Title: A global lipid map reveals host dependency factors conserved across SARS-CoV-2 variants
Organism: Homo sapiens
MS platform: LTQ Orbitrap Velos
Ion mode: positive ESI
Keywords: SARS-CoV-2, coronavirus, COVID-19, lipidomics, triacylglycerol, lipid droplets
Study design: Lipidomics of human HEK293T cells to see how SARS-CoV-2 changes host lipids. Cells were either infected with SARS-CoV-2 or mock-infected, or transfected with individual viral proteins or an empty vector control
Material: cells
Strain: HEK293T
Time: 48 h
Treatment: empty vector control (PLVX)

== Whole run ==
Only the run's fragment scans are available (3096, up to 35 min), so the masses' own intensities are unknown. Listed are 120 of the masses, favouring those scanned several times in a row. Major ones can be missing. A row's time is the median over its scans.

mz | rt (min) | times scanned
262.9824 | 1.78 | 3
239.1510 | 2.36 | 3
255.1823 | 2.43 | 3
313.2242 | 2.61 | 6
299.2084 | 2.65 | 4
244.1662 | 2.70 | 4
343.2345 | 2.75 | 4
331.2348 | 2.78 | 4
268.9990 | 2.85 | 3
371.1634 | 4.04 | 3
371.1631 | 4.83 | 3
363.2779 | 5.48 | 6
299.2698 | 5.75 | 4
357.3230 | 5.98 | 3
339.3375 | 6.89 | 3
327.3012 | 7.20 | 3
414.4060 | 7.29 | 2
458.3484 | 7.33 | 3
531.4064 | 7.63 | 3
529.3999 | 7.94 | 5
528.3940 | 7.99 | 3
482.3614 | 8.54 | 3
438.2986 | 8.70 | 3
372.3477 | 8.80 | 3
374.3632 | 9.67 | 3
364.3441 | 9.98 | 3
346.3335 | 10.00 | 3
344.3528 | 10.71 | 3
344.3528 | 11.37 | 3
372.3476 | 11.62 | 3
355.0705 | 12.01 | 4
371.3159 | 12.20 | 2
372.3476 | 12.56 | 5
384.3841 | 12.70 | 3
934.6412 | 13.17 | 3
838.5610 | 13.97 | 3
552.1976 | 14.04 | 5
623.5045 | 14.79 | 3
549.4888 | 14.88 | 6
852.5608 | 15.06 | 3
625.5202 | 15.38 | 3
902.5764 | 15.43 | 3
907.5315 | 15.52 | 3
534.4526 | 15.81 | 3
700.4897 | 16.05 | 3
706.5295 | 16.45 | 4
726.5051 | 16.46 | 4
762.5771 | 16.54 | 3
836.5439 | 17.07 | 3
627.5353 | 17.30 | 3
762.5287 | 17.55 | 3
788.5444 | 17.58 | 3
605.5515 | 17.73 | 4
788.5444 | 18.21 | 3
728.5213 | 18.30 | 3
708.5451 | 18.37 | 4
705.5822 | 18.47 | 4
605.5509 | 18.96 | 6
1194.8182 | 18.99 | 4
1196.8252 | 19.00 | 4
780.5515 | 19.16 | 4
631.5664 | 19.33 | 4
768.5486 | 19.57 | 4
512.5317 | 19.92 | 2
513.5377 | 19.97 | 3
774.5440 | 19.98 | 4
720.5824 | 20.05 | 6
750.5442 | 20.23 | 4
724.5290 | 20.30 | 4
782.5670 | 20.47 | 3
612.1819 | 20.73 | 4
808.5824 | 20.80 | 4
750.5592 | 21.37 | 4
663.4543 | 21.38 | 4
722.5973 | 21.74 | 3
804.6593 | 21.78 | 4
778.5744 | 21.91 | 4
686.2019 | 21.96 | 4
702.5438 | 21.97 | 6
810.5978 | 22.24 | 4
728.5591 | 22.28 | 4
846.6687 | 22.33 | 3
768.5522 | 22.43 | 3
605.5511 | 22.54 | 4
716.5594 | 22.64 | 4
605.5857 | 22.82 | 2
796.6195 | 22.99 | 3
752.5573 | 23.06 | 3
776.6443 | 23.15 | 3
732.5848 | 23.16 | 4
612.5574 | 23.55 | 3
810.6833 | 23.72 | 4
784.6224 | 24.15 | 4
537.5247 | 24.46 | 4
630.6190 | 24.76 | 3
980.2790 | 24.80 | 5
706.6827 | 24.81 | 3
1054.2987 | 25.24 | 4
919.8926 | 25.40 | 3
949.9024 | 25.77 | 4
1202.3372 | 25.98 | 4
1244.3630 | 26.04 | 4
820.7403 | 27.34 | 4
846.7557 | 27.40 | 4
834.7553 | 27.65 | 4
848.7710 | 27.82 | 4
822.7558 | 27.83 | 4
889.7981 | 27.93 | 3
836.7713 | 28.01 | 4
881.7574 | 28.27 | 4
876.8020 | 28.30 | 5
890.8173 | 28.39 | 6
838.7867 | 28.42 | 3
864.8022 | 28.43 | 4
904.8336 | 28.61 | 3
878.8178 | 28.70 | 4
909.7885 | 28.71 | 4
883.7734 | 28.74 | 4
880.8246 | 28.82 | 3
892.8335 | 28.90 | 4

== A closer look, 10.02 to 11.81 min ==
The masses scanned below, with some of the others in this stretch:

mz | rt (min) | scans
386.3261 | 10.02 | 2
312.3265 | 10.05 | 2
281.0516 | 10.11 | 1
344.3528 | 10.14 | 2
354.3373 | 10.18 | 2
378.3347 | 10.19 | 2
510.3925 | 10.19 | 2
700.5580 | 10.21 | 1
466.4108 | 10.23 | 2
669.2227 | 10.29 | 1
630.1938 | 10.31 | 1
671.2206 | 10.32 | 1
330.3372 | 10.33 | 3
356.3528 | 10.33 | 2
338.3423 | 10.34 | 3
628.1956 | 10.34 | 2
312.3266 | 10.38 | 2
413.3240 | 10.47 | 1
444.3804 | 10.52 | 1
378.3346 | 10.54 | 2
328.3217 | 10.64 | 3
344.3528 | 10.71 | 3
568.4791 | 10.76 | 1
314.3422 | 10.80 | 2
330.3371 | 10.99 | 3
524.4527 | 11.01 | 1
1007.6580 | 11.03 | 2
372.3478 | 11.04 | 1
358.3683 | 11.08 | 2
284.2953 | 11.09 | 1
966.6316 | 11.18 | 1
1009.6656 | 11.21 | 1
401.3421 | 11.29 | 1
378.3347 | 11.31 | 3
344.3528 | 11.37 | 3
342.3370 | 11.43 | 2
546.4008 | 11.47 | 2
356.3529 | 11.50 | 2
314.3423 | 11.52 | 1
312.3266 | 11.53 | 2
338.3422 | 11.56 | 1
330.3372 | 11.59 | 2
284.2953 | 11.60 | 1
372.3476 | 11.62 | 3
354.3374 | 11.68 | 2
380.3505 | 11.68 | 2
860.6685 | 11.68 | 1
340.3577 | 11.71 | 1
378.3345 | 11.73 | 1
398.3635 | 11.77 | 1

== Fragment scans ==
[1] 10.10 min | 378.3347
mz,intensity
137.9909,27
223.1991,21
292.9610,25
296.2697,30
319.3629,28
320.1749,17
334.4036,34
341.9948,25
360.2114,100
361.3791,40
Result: Ion formula C22H45NNaO2+; adduct and structure open. This ion alone may not settle the call. Some main peaks are unassigned, so the spectrum may be mixed.

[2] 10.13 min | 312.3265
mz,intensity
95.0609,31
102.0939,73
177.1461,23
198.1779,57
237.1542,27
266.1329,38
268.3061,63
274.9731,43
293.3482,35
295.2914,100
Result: Best ion formula, uncertain: C20H42NO+. A better scan would help confirm this. Some main peaks are unassigned, so the spectrum may be mixed.

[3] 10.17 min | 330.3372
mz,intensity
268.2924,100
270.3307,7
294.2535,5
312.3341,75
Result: Best ion formula, uncertain: C20H44NO2+. Some main peaks are unassigned, so the spectrum may be mixed.

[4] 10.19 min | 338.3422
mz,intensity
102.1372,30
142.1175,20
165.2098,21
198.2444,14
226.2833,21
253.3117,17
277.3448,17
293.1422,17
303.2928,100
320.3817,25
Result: Best ion formula, uncertain: C22H44NO+. Some main peaks are unassigned, so the spectrum may be mixed.

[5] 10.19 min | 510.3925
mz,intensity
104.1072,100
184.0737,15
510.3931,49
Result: Probably LPC O-18:0, C26H56NO6P, as [M+H]+. Confidence 0.75.
Peaks: 104.1072: C5H14NO+ | 184.0737: C5H15NO4P+ | 510.3931: precursor

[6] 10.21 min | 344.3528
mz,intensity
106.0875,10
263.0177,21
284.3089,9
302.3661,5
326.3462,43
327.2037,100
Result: Best ion formula, uncertain: C21H46NO2+. Some main peaks are unassigned, so the spectrum may be mixed.

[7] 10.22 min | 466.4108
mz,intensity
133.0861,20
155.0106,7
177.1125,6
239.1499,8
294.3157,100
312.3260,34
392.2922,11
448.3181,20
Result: Best ion formula, uncertain: C25H56NO6+.

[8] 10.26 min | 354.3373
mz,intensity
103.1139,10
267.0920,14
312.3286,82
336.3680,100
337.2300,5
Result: Best ion formula, uncertain: C22H44NO2+. A better scan would help confirm this. Some main peaks are unassigned, so the spectrum may be mixed.

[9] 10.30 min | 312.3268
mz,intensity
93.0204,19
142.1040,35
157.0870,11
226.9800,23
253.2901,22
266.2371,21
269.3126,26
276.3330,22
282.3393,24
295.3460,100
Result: Best ion formula, uncertain: C20H42NO+. A better scan would help confirm this. Some main peaks are unassigned, so the spectrum may be mixed.

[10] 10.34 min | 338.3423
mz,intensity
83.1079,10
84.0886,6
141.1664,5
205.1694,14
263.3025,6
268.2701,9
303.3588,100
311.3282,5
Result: Best ion formula, uncertain: C22H44NO+. A better scan would help confirm this. Some main peaks are unassigned, so the spectrum may be mixed.

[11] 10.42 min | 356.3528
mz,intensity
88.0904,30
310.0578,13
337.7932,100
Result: Ion formula C22H46NO2+; adduct and structure open. Some main peaks are unassigned, so the spectrum may be mixed.

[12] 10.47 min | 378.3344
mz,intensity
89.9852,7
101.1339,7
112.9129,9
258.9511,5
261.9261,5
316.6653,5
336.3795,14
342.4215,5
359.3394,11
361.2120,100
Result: Ion formula C22H45NNaO2+; adduct and structure open. This ion alone may not settle the call. Some main peaks are unassigned, so the spectrum may be mixed.

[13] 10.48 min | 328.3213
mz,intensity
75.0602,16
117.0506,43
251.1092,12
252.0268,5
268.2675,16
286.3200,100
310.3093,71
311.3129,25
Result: Ion formula C20H42NO2+; adduct and structure open. Some main peaks are unassigned, so the spectrum may be mixed.

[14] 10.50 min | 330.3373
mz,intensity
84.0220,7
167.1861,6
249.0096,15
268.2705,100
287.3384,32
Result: Ion formula C20H44NO2+; adduct and structure open. Some main peaks are unassigned, so the spectrum may be mixed.

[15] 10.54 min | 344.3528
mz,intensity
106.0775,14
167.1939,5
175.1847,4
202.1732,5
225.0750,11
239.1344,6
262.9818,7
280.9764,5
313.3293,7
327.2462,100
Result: Ion formula C21H46NO2+; adduct and structure open. A better scan would help confirm this. Some main peaks are unassigned, so the spectrum may be mixed.

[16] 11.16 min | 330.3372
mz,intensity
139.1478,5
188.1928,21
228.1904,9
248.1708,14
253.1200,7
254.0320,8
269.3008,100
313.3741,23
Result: Best ion formula, uncertain: C20H44NO2+. Some main peaks are unassigned, so the spectrum may be mixed.

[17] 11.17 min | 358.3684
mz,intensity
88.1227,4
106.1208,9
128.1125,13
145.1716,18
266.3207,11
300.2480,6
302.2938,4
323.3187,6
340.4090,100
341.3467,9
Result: Best ion formula, uncertain: C22H48NO2+.

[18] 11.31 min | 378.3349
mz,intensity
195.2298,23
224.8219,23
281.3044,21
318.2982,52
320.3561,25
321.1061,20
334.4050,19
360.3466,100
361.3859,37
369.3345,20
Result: Ion formula C22H45NNaO2+; adduct and structure open. This ion alone may not settle the call. Some main peaks are unassigned, so the spectrum may be mixed.

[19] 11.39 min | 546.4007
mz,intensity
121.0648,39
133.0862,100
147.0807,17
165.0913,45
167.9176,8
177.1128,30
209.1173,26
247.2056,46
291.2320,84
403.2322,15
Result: Tentatively CCCCCCCCCc1ccc(OCCOCCOCCOCCOCCOCCOCCO)cc1 or a related isomer (C29H52O8, [M+NH4]+). Confidence 0.51.
Peaks: 121.0648: C8H9O+ | 147.0807: C10H11O+ | 165.0913: C10H13O2+ | 209.1173: C12H17O3+ | 247.2056: C17H27O+ | 291.2320: C19H31O2+ | 403.2322: C20H35O8+ (C9H21N lost)
Structure candidates for C29H52O8 [M+NH4]+, most likely first: CCCCCCCCCc1ccc(OCCOCCOCCOCCOCCOCCOCCO)cc1, p=0.21 | CCCCCCC(C)(C)c1ccc(OCCOCCOCCOCCOCCOCCOCCO)cc1, p=0.17 | not listed, p=0.62

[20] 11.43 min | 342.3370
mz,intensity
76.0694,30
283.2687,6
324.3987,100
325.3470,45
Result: Best ion formula, uncertain: C21H44NO2+. Some main peaks are unassigned, so the spectrum may be mixed.

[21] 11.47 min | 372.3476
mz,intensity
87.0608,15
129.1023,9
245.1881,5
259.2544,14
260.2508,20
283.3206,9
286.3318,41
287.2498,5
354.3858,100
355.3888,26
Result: Best ion formula, uncertain: C22H46NO3+. Some main peaks are unassigned, so the spectrum may be mixed.

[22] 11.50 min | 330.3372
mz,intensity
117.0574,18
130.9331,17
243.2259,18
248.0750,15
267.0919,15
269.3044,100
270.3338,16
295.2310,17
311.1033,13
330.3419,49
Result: Ion formula C20H44NO2+; adduct and structure open. A better scan would help confirm this. Some main peaks are unassigned, so the spectrum may be mixed.

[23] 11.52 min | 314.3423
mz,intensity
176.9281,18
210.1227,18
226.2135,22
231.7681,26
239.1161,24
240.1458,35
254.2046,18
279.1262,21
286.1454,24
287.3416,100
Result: Best ion formula, uncertain: C20H44NO+. A better scan would help confirm this. Some main peaks are unassigned, so the spectrum may be mixed.

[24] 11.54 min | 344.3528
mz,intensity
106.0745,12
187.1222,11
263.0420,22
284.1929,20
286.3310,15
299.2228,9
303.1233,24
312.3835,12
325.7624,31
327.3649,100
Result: Best ion formula, uncertain: C21H46NO2+. Some main peaks are unassigned, so the spectrum may be mixed.

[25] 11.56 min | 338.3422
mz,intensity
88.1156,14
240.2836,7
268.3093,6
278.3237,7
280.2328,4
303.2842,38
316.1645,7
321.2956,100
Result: Best ion formula, uncertain: C22H44NO+. This ion alone may not settle the call. Some main peaks are unassigned, so the spectrum may be mixed.

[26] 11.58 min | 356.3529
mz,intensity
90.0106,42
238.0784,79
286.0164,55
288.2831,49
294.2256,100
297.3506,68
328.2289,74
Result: Best ion formula, uncertain: C22H46NO2+. Some main peaks are unassigned, so the spectrum may be mixed.

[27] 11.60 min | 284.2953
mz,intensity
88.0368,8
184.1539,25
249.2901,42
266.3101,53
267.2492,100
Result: Best ion formula, uncertain: C18H38NO+. Some main peaks are unassigned, so the spectrum may be mixed.

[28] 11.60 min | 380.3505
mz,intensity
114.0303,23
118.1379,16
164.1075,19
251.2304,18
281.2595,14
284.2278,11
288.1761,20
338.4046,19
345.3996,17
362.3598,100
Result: Best ion formula, uncertain: C22H47NNaO2+. This ion alone may not settle the call. Some main peaks are unassigned, so the spectrum may be mixed.

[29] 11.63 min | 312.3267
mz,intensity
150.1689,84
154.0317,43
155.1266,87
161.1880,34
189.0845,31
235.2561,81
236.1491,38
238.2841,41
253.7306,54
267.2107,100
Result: Best ion formula, uncertain: C20H42NO+. A better scan would help confirm this. Some main peaks are unassigned, so the spectrum may be mixed.

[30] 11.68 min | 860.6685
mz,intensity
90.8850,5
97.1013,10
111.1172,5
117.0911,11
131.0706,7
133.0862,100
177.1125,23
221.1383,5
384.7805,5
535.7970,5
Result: Tentatively CCCCCCCCCCCCCCCCCCOCCOCCOCCOCCOCCOCCOCCOCCOCCOCCOCCOCCOCCO or a related isomer (C44H90O14, [M+NH4]+). Confidence 0.52. Likely class: Organooxygen compounds.
Peaks: 97.1013: C7H13+ | 111.1172: C8H15+ | 117.0911: C6H13O2+ | 131.0706: C6H11O3+ | 133.0862: C6H13O3+ | 177.1125: C8H17O4+ | 221.1383: C10H21O5+

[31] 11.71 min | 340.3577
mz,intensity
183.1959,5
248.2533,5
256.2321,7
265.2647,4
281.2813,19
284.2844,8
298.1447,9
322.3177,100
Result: Best ion formula, uncertain: C22H46NO+. This ion alone may not settle the call. Some main peaks are unassigned, so the spectrum may be mixed.

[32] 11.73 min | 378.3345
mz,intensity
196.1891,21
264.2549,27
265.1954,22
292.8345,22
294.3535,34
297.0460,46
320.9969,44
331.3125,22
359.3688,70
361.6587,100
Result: Best ion formula, uncertain: C22H45NNaO2+. This ion alone may not settle the call. Some main peaks are unassigned, so the spectrum may be mixed.

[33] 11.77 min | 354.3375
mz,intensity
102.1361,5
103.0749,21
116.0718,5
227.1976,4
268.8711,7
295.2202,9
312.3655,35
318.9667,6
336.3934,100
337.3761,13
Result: Best ion formula, uncertain: C22H44NO2+. A better scan would help confirm this. Some main peaks are unassigned, so the spectrum may be mixed.

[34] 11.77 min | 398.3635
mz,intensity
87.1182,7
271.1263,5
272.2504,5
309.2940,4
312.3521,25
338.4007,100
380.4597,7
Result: Best ion formula, uncertain: C24H48NO3+. A better scan would help confirm this. Some main peaks are unassigned, so the spectrum may be mixed.

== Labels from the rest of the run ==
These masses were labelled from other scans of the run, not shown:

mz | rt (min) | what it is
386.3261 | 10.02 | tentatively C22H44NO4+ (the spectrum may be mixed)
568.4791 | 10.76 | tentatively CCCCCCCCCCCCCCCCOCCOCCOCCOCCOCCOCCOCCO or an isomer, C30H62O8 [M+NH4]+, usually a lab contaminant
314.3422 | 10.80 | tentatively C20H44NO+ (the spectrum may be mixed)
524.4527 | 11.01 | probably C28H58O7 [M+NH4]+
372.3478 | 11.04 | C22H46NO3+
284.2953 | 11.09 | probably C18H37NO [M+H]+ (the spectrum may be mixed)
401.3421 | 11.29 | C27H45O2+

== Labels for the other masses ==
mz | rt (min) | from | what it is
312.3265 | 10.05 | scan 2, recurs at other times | tentatively C20H42NO+ (the spectrum may be mixed) (perhaps background, or a peak's tail)
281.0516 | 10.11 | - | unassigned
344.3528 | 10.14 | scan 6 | tentatively C21H46NO2+ (the spectrum may be mixed)
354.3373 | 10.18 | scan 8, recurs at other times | tentatively C22H44NO2+ (the spectrum may be mixed) (perhaps background, or a peak's tail)
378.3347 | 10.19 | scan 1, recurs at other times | probably C22H45NNaO2+ (the spectrum may be mixed) (perhaps background, or a peak's tail)
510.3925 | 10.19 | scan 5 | likely LPC O-18:0, C26H56NO6P [M+H]+
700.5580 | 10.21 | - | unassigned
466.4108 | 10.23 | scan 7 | tentatively C25H56NO6+
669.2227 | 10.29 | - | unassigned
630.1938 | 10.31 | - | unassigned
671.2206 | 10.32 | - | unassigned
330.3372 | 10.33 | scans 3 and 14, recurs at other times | tentatively C20H44NO2+ (the spectrum may be mixed) (perhaps background, or a peak's tail)
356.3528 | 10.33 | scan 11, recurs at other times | probably C22H46NO2+ (the spectrum may be mixed) (perhaps background, or a peak's tail)
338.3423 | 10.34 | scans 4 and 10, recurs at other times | tentatively C22H44NO+ (the spectrum may be mixed) (perhaps background, or a peak's tail)
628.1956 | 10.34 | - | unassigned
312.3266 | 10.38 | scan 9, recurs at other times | tentatively C20H42NO+ (the spectrum may be mixed) (perhaps background, or a peak's tail)
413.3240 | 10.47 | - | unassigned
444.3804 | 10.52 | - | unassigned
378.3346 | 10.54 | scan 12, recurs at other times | probably C22H45NNaO2+ (the spectrum may be mixed) (perhaps background, or a peak's tail)
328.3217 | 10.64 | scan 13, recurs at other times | probably C20H42NO2+ (the spectrum may be mixed) (perhaps background, or a peak's tail)
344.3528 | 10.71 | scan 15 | probably C21H46NO2+ (the spectrum may be mixed)
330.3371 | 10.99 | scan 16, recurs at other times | tentatively C20H44NO2+ (the spectrum may be mixed) (perhaps background, or a peak's tail)
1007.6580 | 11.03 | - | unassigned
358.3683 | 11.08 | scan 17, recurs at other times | tentatively C22H48NO2+ (perhaps background, or a peak's tail)
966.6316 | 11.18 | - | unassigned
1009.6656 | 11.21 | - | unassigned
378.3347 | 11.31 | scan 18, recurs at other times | probably C22H45NNaO2+ (the spectrum may be mixed) (perhaps background, or a peak's tail)
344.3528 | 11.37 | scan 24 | tentatively C21H46NO2+ (the spectrum may be mixed)
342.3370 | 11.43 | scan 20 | tentatively C21H44NO2+ (the spectrum may be mixed)
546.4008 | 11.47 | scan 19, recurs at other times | tentatively CCCCCCCCCc1ccc(OCCOCCOCCOCCOCCOCCOCCO)cc1 or an isomer, C29H52O8 [M+NH4]+, usually a lab contaminant (perhaps background, or a peak's tail)
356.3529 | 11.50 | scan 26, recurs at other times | tentatively C22H46NO2+ (the spectrum may be mixed) (perhaps background, or a peak's tail)
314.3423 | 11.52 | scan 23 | tentatively C20H44NO+ (the spectrum may be mixed)
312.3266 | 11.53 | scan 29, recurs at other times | tentatively C20H42NO+ (the spectrum may be mixed) (perhaps background, or a peak's tail)
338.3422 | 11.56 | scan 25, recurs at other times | tentatively C22H44NO+ (the spectrum may be mixed) (perhaps background, or a peak's tail)
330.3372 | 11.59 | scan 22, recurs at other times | probably C20H44NO2+ (the spectrum may be mixed) (perhaps background, or a peak's tail)
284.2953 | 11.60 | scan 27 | tentatively C18H38NO+ (the spectrum may be mixed)
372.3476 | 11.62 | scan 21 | tentatively C22H46NO3+ (the spectrum may be mixed)
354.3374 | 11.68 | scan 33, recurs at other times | tentatively C22H44NO2+ (the spectrum may be mixed) (perhaps background, or a peak's tail)
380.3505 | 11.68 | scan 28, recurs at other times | tentatively C22H47NNaO2+ (the spectrum may be mixed) (perhaps background, or a peak's tail)
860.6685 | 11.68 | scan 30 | tentatively CCCCCCCCCCCCCCCCCCOCCOCCOCCOCCOCCOCCOCCOCCOCCOCCOCCOCCOCCO or an isomer, C44H90O14 [M+NH4]+, usually a lab contaminant
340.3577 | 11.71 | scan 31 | tentatively C22H46NO+ (the spectrum may be mixed)
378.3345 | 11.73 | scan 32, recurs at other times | tentatively C22H45NNaO2+ (the spectrum may be mixed) (perhaps background, or a peak's tail)
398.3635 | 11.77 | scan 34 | tentatively C24H48NO3+ (the spectrum may be mixed)